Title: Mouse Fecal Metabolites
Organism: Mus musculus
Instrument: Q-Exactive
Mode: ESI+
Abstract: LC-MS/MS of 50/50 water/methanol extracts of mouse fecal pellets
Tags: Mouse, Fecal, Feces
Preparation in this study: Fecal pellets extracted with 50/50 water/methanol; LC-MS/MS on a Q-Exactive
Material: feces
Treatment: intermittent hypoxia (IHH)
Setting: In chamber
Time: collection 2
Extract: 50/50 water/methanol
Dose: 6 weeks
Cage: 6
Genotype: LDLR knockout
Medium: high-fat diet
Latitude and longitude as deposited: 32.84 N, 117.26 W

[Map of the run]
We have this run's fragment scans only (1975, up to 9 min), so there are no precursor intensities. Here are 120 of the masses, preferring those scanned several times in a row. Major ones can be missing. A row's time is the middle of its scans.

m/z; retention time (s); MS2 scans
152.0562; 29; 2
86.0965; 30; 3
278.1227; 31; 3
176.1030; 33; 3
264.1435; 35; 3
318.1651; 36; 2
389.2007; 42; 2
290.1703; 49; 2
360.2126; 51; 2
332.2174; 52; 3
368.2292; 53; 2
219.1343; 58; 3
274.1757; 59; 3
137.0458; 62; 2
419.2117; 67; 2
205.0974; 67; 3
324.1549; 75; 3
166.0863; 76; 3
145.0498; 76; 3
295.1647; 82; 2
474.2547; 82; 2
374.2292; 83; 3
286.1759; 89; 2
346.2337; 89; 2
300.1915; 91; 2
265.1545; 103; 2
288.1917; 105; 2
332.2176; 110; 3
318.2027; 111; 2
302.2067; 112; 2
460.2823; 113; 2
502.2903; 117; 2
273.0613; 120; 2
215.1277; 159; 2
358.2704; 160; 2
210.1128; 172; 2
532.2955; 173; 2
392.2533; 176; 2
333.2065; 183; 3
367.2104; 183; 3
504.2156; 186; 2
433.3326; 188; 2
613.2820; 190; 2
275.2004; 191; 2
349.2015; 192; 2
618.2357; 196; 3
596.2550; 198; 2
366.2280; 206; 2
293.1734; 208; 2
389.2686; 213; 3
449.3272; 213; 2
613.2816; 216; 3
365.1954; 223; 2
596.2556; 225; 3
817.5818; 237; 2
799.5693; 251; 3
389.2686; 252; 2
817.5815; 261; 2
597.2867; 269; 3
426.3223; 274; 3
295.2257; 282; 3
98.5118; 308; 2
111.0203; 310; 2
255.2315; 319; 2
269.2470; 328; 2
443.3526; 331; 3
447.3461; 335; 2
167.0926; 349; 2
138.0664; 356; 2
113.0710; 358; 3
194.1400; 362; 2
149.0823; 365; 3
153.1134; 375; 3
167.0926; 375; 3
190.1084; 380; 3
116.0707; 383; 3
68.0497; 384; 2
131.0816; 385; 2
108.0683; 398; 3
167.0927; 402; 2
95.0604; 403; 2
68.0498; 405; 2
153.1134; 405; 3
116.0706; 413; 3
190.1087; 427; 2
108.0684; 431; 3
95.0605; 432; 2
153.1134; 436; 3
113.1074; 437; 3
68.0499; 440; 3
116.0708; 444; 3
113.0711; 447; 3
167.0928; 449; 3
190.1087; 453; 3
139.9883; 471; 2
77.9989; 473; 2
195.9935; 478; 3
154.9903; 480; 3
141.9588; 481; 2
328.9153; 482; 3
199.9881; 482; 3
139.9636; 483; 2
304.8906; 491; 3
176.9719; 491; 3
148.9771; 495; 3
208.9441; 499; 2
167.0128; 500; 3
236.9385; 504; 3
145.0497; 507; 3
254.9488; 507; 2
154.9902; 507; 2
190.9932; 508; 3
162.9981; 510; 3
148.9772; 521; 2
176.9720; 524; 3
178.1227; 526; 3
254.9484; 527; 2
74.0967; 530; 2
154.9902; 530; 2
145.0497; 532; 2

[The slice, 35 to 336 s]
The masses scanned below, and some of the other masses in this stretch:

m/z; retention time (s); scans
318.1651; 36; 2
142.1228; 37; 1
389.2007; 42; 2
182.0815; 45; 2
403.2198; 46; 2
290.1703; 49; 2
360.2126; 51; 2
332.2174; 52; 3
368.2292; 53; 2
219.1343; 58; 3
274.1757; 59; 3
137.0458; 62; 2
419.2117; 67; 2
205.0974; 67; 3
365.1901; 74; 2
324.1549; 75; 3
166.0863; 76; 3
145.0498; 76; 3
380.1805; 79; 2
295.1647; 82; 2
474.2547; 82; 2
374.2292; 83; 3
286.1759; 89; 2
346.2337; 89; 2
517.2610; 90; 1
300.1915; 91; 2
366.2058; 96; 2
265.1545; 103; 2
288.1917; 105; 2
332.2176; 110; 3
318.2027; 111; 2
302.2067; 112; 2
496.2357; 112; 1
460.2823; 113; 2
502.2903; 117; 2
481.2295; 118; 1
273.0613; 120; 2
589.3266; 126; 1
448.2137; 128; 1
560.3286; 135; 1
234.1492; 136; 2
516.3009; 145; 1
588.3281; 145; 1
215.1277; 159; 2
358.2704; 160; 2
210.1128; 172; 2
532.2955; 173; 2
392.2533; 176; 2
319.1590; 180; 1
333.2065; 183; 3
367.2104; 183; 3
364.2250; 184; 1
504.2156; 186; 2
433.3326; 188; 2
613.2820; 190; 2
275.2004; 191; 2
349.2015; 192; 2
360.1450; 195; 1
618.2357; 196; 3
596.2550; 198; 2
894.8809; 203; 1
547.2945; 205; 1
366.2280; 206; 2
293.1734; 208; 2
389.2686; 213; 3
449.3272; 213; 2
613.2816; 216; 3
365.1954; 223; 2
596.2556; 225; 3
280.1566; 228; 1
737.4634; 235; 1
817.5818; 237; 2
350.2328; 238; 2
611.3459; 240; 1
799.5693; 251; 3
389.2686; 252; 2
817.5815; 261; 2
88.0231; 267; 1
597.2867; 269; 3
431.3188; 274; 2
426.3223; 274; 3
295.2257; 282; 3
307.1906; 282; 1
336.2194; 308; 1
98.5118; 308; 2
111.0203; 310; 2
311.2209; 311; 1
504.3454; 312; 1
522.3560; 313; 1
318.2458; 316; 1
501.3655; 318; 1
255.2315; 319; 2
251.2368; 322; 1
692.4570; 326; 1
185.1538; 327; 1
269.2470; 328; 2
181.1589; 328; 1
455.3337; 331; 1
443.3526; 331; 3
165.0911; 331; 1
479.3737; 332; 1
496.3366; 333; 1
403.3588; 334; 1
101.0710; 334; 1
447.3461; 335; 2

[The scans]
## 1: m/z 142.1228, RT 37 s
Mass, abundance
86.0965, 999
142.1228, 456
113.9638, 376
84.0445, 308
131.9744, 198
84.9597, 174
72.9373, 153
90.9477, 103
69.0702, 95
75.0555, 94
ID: Ion formula probably C8H16NO+. Confidence 0.50.
Annotated peaks: 69.0702 = C5H9+ | 84.0445 = C4H6NO+ | 86.0965 = C5H12N+ | 142.1228 = precursor

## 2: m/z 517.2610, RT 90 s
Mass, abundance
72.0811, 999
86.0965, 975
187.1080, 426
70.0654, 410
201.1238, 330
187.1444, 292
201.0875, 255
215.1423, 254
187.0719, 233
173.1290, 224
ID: Ion formula probably C21H37N6O9+. This spectrum alone may not be enough to confirm it. Confidence 0.62.
Annotated peaks: 70.0654 = C4H8N+ | 72.0811 = C4H10N+ | 86.0965 = C5H12N+ | 173.1290 = C8H17N2O2+ | 187.1080 = C8H15N2O3+ | 187.1444 = C9H19N2O2+ | 201.1238 = C9H17N2O3+ | 215.1423 = C15H19O+

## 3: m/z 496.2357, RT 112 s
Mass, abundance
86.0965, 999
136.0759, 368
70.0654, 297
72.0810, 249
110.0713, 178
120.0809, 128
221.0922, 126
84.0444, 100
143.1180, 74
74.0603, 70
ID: Ion formula probably C20H35N5NaO8+. This ion alone may not settle the call. Confidence 0.61.
Annotated peaks: 70.0654 = C4H8N+ | 72.0810 = C4H10N+ | 74.0603 = C3H8NO+ | 84.0444 = C4H6NO+ | 86.0965 = C5H12N+ | 110.0713 = C5H8N3+ | 120.0809 = C8H10N+ | 136.0759 = C8H10NO+ | 143.1180 = C7H15N2O+ | 221.0922 = C11H13N2O3+

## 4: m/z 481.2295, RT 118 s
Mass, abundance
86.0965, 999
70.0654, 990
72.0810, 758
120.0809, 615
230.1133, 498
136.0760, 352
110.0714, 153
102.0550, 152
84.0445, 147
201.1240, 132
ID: By mass alone: 120.0809 C8H10N+, 102.0550 C4H8NO2+, 86.0965 C5H12N+, 84.0445 C4H6NO+, 72.0810 C4H10N+, 70.0654 C4H8N+. Possible markers: 120.0809 (phenylalanine immonium), 86.0965 (leucine or isoleucine immonium), 70.0654 (proline immonium).

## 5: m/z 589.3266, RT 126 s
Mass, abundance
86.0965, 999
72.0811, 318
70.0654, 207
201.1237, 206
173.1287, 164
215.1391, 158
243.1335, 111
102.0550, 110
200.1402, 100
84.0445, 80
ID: By mass alone: 102.0550 C4H8NO2+, 86.0965 C5H12N+, 84.0445 C4H6NO+, 72.0811 C4H10N+, 70.0654 C4H8N+. Possible markers: 86.0965 (leucine or isoleucine immonium), 70.0654 (proline immonium).

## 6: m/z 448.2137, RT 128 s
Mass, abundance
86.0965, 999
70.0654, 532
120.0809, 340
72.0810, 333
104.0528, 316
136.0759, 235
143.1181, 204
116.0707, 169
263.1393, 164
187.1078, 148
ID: By mass alone: 120.0809 C8H10N+, 116.0707 C5H10NO2+, 86.0965 C5H12N+, 72.0810 C4H10N+, 70.0654 C4H8N+. Possible markers: 120.0809 (phenylalanine immonium), 86.0965 (leucine or isoleucine immonium), 70.0654 (proline immonium). Tentative formulas, best first: C19H34N3O7S+ 0.15.

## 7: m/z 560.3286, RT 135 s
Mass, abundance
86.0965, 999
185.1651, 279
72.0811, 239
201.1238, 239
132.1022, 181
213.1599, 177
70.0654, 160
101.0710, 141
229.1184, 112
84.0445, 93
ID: C25H46N5O9+; most likely C25H45N5O9 as [M+H]+. No structure assigned. Confidence 0.88. Class: Carboxylic acids and derivatives.
Annotated peaks: 70.0654 = C4H8N+ | 72.0811 = C4H10N+ | 84.0445 = C4H6NO+ | 86.0965 = C5H12N+ | 101.0710 = C4H9N2O+ | 132.1022 = C6H14NO2+ | 185.1651 = C10H21N2O+ | 201.1238 = C9H17N2O3+ | 213.1599 = C11H21N2O2+ | 229.1184 = C10H17N2O4+

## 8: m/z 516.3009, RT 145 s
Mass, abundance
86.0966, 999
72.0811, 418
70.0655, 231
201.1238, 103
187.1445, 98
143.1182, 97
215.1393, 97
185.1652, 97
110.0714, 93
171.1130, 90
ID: C23H42N5O8+; most likely C23H41N5O8 as [M+H]+. No structure assigned. Confidence 0.89.
Annotated peaks: 70.0655 = C4H8N+ | 72.0811 = C4H10N+ | 86.0966 = C5H12N+ | 110.0714 = C5H8N3+ | 143.1182 = C7H15N2O+ | 171.1130 = C8H15N2O2+ | 185.1652 = C10H21N2O+ | 187.1445 = C9H19N2O2+ | 201.1238 = C9H17N2O3+ | 215.1393 = C10H19N2O3+

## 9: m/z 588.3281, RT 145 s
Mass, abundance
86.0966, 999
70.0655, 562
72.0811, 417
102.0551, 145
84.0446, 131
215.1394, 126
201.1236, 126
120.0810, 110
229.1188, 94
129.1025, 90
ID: Ion formula probably C26H46N5O10+. This scan alone may not settle the call. Confidence 0.72.
Annotated peaks: 70.0655 = C4H8N+ | 72.0811 = C4H10N+ | 84.0446 = C4H6NO+ | 86.0966 = C5H12N+ | 102.0551 = C4H8NO2+ | 120.0810 = C8H10N+ | 129.1025 = C6H13N2O+ | 201.1236 = C9H17N2O3+ | 215.1394 = C10H19N2O3+ | 229.1188 = C10H17N2O4+

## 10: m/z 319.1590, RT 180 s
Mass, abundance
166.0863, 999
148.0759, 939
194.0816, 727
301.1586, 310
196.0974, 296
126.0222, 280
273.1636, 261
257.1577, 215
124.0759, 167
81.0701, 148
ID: By mass alone: 81.0701 C6H9+.

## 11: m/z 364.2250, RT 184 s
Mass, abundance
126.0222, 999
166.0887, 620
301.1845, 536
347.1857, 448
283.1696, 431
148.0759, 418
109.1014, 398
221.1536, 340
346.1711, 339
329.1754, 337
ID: Ion formula probably C19H30N3O4+. This scan alone may not settle the call. Confidence 0.70.
Annotated peaks: 109.1014 = C8H13+ | 148.0759 = C9H10NO+ | 221.1536 = C14H21O2+

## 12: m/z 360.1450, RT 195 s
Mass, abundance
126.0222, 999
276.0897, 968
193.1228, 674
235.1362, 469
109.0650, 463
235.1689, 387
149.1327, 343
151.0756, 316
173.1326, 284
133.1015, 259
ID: By mass alone: 173.1326 C13H17+, 149.1327 C11H17+, 133.1015 C10H13+.

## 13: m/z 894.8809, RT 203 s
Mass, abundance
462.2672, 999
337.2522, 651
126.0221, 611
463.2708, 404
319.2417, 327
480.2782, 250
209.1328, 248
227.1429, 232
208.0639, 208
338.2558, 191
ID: Unassigned.

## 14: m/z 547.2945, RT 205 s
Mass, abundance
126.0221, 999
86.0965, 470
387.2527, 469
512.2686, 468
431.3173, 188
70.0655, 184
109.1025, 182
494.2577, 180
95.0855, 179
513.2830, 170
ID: By mass alone: 95.0855 C7H11+, 86.0965 C5H12N+, 70.0655 C4H8N+. Possible markers: 86.0965 (leucine or isoleucine immonium), 70.0655 (proline immonium).

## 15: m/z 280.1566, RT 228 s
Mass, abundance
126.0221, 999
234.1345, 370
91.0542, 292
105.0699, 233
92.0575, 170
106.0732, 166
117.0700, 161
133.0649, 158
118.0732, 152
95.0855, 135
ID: [M+H]+ of C12H25NO4S; probably Tau-C10:0, CCCCCCCCCC(=O)NCCS(=O)(=O)O or a near isomer. Confidence 0.72. Class: Fatty Acyls.
Possible structures for C12H25NO4S [M+H]+ (probability): Tau-C10:0, CCCCCCCCCC(=O)NCCS(=O)(=O)O: 0.21 | something else: 0.79
Annotated peaks: 91.0542 = C7H7+ | 95.0855 = C7H11+ | 105.0699 = C8H9+ | 117.0700 = C9H9+ | 126.0221 = C2H8NO3S+ | 133.0649 = C9H9O+

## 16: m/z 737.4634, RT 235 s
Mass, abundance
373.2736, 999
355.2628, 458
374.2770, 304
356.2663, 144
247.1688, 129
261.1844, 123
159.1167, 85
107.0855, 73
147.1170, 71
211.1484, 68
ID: By mass alone: 159.1167 C12H15+, 147.1170 C11H15+, 107.0855 C8H11+.

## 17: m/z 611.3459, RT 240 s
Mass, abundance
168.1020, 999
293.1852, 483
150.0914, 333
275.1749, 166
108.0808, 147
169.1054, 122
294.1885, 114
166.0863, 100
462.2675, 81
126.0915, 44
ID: C33H47N4O7+; most likely C33H46N4O7 as [M+H]+. No structure assigned. Confidence 0.83. Class: Tetrapyrroles and derivatives.
Annotated peaks: 108.0808 = C7H10N+ | 126.0915 = C7H12NO+ | 150.0914 = C9H12NO+ | 166.0863 = C9H12NO2+ | 168.1020 = C9H14NO2+ | 275.1749 = C16H23N2O2+ | 293.1852 = C16H25N2O3+

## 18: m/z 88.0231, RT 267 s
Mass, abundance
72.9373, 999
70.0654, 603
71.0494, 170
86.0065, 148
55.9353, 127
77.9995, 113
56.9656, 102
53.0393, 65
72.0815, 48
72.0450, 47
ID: Not annotated.

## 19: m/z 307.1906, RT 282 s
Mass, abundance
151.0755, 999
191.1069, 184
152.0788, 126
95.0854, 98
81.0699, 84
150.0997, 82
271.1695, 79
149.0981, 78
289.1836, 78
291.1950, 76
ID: Tentatively 5'-Carboxy-gamma-chromanol, Cc1c(O)cc2c(c1C)OC(C)(CCCC(C)C(=O)O)CC2 (C18H26O4, [M+H]+). Confidence 0.61.
Possible structures for C18H26O4 [M+H]+ (probability): 5'-Carboxy-gamma-chromanol, Cc1c(O)cc2c(c1C)OC(C)(CCCC(C)C(=O)O)CC2: 0.61 | something else: 0.39
Annotated peaks: 81.0699 = C6H9+ | 95.0854 = C7H11+ | 151.0755 = C9H11O2+ | 191.1069 = C12H15O2+ | 271.1695 = C18H23O2+

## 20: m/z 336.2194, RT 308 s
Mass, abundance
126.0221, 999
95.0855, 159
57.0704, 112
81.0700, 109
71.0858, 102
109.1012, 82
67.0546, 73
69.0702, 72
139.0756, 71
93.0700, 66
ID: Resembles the [M+H]+ spectrum of FA 15:1 amide of taurine (m/z 348.2203); the precursor differs by -C. So [M+H]+ of C16H33NO4S. Treat the relationship as a lead only.
Annotated peaks: 57.0704 = C4H9+ | 67.0546 = C5H7+ | 69.0702 = C5H9+ | 71.0858 = C5H11+ | 81.0700 = C6H9+ | 93.0700 = C7H9+ | 95.0855 = C7H11+ | 109.1012 = C8H13+ | 126.0221 = C2H8NO3S+

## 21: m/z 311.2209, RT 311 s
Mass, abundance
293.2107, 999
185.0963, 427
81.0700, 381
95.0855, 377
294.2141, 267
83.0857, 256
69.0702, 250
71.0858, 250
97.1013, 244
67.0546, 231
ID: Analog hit: FA 18:2;O | [M+H-H2O]+ | delta +31.9898 | +O2. That gives C18H31O4+. Treat the relationship as a lead only.
Annotated peaks: 67.0546 = C5H7+ | 69.0702 = C5H9+ | 71.0858 = C5H11+ | 81.0700 = C6H9+ | 83.0857 = C6H11+ | 95.0855 = C7H11+ | 97.1013 = C7H13+ | 293.2107 = C18H29O3+

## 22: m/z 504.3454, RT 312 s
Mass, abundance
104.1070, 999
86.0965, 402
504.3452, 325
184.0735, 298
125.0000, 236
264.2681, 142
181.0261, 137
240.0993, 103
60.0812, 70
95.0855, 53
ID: C26H51NO6P+; most likely C26H50NO6P as [M+H]+. No structure assigned. Confidence 0.91. Class: Glycerophospholipids.
Annotated peaks: 60.0812 = C3H10N+ | 86.0965 = C5H12N+ | 95.0855 = C7H11+ | 104.1070 = C5H14NO+ | 125.0000 = C2H6O4P+ | 181.0261 = C5H10O5P+ | 184.0735 = C5H15NO4P+ | 240.0993 = C8H19NO5P+ | 264.2681 = C18H34N+ | 504.3452 = precursor

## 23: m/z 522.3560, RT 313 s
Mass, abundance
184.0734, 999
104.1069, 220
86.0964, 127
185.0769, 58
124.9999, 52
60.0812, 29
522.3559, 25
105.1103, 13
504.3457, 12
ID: lysophosphatidylcholine; LPC 18:1; C26H52NO7P; [M+H]+.
Annotated peaks: 86.0964 = C5H12N+ | 104.1069 = C5H14NO+ | 124.9999 = C2H6O4P+ | 184.0734 = C5H15NO4P+ | 522.3559 = precursor

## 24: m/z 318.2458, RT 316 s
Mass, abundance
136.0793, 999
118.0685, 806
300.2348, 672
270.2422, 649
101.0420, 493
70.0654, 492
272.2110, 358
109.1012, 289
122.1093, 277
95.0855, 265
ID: C17H36NO2S+; most likely C17H35NO2S as [M+H]+. No structure assigned. Confidence 0.78.
Possible structures for C17H35NO2S [M+H]+ (probability): N-(1-hydroxy-4-methylsulfanylbutan-2-yl)dodecanamide, CCCCCCCCCCCC(=O)NC(CO)CCSC: 0.23 | something else: 0.77
Annotated peaks: 70.0654 = C4H8N+ | 95.0855 = C7H11+ | 101.0420 = C5H9S+ | 109.1012 = C8H13+ | 118.0685 = C5H12NS+ | 136.0793 = C5H14NOS+ | 270.2422 = C16H32NO2+ | 300.2348 = C17H34NOS+

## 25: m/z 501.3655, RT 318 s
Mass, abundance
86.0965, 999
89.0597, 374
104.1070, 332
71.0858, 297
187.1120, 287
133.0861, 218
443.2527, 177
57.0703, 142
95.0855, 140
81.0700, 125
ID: By mass alone: 104.1070 C5H14NO+, 95.0855 C7H11+, 89.0597 C4H9O2+, 86.0965 C5H12N+, 81.0700 C6H9+, 71.0858 C5H11+, 57.0703 C4H9+. Possible markers: 104.1070 (choline), 89.0597 (polyethylene glycol unit), 86.0965 (leucine or isoleucine immonium).

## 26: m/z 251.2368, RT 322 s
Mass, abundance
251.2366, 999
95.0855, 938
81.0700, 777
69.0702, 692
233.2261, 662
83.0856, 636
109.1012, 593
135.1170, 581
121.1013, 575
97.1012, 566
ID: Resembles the [M+H-H2O]+ spectrum of FA 16:1 (m/z 237.2213); the precursor differs by +CH2. That gives C17H31O+. Most simply one more CH2 (methylated form or homolog), position undetermined.
Annotated peaks: 69.0702 = C5H9+ | 81.0700 = C6H9+ | 83.0856 = C6H11+ | 95.0855 = C7H11+ | 97.1012 = C7H13+ | 109.1012 = C8H13+ | 121.1013 = C9H13+ | 135.1170 = C10H15+ | 233.2261 = C17H29+ | 251.2366 = precursor

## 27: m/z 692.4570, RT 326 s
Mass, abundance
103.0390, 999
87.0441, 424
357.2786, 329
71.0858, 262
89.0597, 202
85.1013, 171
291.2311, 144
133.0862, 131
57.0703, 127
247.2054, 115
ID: C35H66NO12+; most likely C35H62O12 as [M+NH4]+. No structure assigned. Confidence 0.98.
Possible structures for C35H62O12 [M+NH4]+ (probability): CCCCCCCCCc1ccc(OCCOCCOCCOCCOCCOCCOCCOCCOCCOCC(=O)O)cc1: 0.48 | CCC(C)CCC(CC)c1ccc(OCCOCCOCCOCCOCCOCCOCCOCCOCCOCC(=O)O)cc1: 0.07 | something else: 0.45
Annotated peaks: 57.0703 = C4H9+ | 71.0858 = C5H11+ | 85.1013 = C6H13+ | 87.0441 = C4H7O2+ | 89.0597 = C4H9O2+ | 103.0390 = C4H7O3+ | 133.0862 = C6H13O3+ | 247.2054 = C17H27O+ | 291.2311 = C19H31O2+ | 357.2786 = C24H37O2+

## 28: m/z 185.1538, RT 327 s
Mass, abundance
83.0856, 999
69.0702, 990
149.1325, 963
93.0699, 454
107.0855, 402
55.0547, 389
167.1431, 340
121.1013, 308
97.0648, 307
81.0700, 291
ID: [M+H]+ of C11H20O2; probably delta-Undecalactone, CCCCCCC1CCCC(=O)O1 or a near isomer. Confidence 0.80.
Possible structures (probability): delta-Undecalactone, CCCCCCC1CCCC(=O)O1 as [M+H]+: 0.21 | 11-hydroxyundecanoic acid, O=C(O)CCCCCCCCCCO as [M+H-H2O]+: 0.06 | CCCCCCC1(C)CCC(=O)O1 as [M+H]+: 0.04 | something else: 0.69
Annotated peaks: 55.0547 = C4H7+ | 69.0702 = C5H9+ | 81.0700 = C6H9+ | 83.0856 = C6H11+ | 93.0699 = C7H9+ | 97.0648 = C6H9O+ | 107.0855 = C8H11+ | 121.1013 = C9H13+ | 149.1325 = C11H17+ | 167.1431 = C11H19O+

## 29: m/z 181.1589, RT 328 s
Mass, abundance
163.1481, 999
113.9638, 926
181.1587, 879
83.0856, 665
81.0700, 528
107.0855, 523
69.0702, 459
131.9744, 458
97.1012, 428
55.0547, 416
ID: Ion formula C12H21O+; adduct and structure open. Confidence 1.00.
Annotated peaks: 55.0547 = C4H7+ | 69.0702 = C5H9+ | 81.0700 = C6H9+ | 83.0856 = C6H11+ | 97.1012 = C7H13+ | 107.0855 = C8H11+ | 163.1481 = C12H19+ | 181.1587 = precursor

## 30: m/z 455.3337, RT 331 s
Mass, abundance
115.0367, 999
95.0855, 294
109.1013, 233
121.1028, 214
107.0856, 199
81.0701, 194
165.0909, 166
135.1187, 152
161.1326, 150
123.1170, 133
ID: By mass alone: 161.1326 C12H17+, 123.1170 C9H15+, 109.1013 C8H13+, 107.0856 C8H11+, 95.0855 C7H11+, 81.0701 C6H9+.

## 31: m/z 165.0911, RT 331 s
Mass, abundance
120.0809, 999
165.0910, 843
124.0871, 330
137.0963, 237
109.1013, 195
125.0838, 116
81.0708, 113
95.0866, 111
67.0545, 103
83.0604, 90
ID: Mass differences fit CO to 137.0963. By mass alone: 120.0809 C8H10N+, 109.1013 C8H13+, 95.0866 C7H11+, 81.0708 C6H9+, 67.0545 C5H7+. Possible markers: 120.0809 (phenylalanine immonium).

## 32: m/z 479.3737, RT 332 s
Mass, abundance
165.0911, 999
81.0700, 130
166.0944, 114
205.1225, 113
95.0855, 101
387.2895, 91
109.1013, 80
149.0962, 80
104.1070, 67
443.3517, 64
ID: Tentatively Cc1c(C)c2c(c(C)c1O)CCC(C)(CCCC(C)CCCC(C)(O)CCC(O)C(C)(C)O)O2 or a related isomer (C29H50O5, [M+H]+). Confidence 0.51. Class: Prenol lipids.
Possible structures for C29H50O5 [M+H]+ (probability): Cc1c(C)c2c(c(C)c1O)CCC(C)(CCCC(C)CCCC(C)(O)CCC(O)C(C)(C)O)O2: 0.11 | CCC(O)C(O)CCC(C)(O)CCCC(C)CCCC1(C)CCc2c(C)c(O)c(C)c(C)c2O1: 0.06 | Cc1c(C)c2c(c(C)c1O)CCC(C)(CCCC(CO)CCCC(CO)CCCC(C)CO)O2: 0.04 | something else: 0.79
Annotated peaks: 81.0700 = C6H9+ | 95.0855 = C7H11+ | 109.1013 = C8H13+ | 149.0962 = C10H13O+ | 165.0911 = C10H13O2+ | 205.1225 = C13H17O2+ | 443.3517 = C29H47O3+

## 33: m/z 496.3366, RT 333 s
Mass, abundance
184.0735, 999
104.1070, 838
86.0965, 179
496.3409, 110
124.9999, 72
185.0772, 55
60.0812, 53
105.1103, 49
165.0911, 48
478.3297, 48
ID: LPC 16:0, C24H50NO7P, [M+H]+ (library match). The spectrum gives chain length, not branching or attachment site. (lysophosphatidylcholine).
Annotated peaks: 60.0812 = C3H10N+ | 86.0965 = C5H12N+ | 104.1070 = C5H14NO+ | 124.9999 = C2H6O4P+ | 184.0735 = C5H15NO4P+ | 478.3297 = C24H49NO6P+ | 496.3409 = precursor

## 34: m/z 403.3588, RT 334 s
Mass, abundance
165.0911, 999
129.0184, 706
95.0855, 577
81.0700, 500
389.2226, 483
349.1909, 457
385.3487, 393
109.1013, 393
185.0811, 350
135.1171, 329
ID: Mass differences fit H2O to 385.3487. By mass alone: 135.1171 C10H15+, 109.1013 C8H13+, 95.0855 C7H11+, 81.0700 C6H9+.

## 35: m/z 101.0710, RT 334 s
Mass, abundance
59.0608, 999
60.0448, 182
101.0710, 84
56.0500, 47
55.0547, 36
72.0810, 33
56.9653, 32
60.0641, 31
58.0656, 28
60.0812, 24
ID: C4H9N2O+; most likely C4H8N2O as [M+H]+. No structure assigned. Confidence 0.78.
Possible structures for C4H8N2O [M+H]+ (probability): N-(1-aminoethenyl)acetamide, C=C(N)NC(C)=O: 0.19 | N-(methyliminomethyl)acetamide, CN=CNC(C)=O: 0.07 | something else: 0.74
Annotated peaks: 56.0500 = C3H6N+ | 59.0608 = C2H7N2+ | 60.0448 = C2H6NO+ | 101.0710 = precursor

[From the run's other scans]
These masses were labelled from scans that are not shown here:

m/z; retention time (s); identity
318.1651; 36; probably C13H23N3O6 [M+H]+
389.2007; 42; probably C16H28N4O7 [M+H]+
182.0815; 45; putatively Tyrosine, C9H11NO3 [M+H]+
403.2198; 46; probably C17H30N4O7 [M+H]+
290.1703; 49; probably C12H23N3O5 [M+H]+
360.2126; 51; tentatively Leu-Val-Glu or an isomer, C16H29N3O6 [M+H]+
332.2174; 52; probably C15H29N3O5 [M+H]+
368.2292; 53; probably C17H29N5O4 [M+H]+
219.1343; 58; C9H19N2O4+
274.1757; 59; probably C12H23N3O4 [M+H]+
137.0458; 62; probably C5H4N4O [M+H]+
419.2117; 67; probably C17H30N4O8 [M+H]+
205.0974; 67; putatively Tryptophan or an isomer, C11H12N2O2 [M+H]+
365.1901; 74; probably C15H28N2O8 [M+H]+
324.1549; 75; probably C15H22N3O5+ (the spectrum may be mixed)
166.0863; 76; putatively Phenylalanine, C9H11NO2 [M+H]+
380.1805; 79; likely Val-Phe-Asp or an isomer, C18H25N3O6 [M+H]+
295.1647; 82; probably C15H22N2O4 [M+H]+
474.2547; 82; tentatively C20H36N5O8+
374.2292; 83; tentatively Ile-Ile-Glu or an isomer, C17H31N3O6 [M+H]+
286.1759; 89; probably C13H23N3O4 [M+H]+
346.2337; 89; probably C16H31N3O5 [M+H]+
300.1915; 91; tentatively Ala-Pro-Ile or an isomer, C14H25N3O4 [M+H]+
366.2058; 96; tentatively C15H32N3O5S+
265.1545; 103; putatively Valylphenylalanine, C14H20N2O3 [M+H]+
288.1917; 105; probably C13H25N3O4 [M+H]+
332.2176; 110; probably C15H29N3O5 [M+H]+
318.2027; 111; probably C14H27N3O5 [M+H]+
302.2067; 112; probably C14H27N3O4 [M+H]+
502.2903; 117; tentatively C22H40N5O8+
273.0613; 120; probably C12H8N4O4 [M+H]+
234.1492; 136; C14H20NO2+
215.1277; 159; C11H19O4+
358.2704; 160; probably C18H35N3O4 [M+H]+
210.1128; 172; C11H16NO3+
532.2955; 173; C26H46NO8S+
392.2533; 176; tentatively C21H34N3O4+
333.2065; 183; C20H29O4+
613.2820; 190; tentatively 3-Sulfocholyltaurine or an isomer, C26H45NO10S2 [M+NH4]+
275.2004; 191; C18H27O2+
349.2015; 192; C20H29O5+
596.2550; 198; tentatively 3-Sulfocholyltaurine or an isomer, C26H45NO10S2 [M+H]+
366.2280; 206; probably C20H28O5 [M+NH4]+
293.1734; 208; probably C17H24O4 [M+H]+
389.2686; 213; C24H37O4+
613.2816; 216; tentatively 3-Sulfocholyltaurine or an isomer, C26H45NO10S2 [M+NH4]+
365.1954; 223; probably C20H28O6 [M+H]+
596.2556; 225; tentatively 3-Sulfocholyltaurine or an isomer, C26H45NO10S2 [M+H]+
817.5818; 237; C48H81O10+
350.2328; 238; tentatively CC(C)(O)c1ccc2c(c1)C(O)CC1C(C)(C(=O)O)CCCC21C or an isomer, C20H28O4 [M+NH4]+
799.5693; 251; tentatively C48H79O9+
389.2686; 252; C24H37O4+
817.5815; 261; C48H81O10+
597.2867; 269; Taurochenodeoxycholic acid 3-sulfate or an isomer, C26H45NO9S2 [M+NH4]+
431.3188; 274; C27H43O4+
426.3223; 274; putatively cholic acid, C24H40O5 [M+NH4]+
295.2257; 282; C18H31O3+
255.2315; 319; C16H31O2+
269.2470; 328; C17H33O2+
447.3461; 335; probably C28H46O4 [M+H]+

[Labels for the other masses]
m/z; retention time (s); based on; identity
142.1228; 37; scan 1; tentatively C8H16NO+
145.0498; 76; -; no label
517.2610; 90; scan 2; tentatively C21H37N6O9+
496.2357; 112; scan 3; tentatively C20H35N5NaO8+
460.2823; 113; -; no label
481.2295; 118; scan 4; no label
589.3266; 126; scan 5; no label
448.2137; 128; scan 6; no label
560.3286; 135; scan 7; probably C25H45N5O9 [M+H]+
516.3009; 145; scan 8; probably C23H41N5O8 [M+H]+
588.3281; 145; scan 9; tentatively C26H46N5O10+
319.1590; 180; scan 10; no label
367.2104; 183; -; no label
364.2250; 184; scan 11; tentatively C19H30N3O4+
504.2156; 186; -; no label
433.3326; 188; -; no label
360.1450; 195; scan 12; no label
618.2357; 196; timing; probably [M+Na]+ of the molecule that gives 596.2550 (tentatively 3-Sulfocholyltaurine or an isomer)
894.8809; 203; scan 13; no label
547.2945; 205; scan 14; no label
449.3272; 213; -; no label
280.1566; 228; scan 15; likely Tau-C10:0 or an isomer, C12H25NO4S [M+H]+
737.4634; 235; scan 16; no label
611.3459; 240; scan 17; probably C33H46N4O7 [M+H]+
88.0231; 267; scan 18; no label
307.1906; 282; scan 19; tentatively 5'-Carboxy-gamma-chromanol, C18H26O4 [M+H]+
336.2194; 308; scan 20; probably C16H33NO4S [M+H]+
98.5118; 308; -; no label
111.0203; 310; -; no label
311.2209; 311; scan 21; C18H31O4+
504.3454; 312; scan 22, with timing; probably [M+H-H2O]+ of the molecule that gives 522.3560 (LPC 18:1)
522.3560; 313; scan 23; LPC 18:1, C26H52NO7P [M+H]+
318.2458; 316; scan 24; probably C17H35NO2S [M+H]+
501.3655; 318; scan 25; no label
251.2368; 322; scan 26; C17H31O+
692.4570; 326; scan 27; probably C35H62O12 [M+NH4]+
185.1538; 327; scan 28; likely delta-Undecalactone or an isomer, C11H20O2 [M+H]+
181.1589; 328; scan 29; C12H21O+
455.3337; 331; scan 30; no label
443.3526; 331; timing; probably [M+H-2H2O]+ of the molecule that gives 479.3737 (C29H50O5)
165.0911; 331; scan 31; no label
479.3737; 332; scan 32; tentatively Cc1c(C)c2c(c(C)c1O)CCC(C)(CCCC(C)CCCC(C)(O)CCC(O)C(C)(C)O)O2 or an isomer, C29H50O5 [M+H]+
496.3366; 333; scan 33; putatively LPC 16:0, C24H50NO7P [M+H]+
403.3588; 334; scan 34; no label
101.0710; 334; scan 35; probably C4H8N2O [M+H]+

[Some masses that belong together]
- At 198 s, 2 masses probably come from one molecule, tentatively 3-Sulfocholyltaurine or an isomer (C26H45NO10S2): 596.2550 [M+H]+ and 618.2357 [M+Na]+.
- At 313 s, 2 masses probably come from one molecule, LPC 18:1 (C26H52NO7P): 522.3560 [M+H]+ and 504.3454 [M+H-H2O]+.
- At 332 s, 2 masses probably come from one molecule, tentatively Cc1c(C)c2c(c(C)c1O)CCC(C)(CCCC(C)CCCC(C)(O)CCC(O)C(C)(C)O)O2 or an isomer (C29H50O5): 479.3737 [M+H]+ and 443.3526 [M+H-2H2O]+.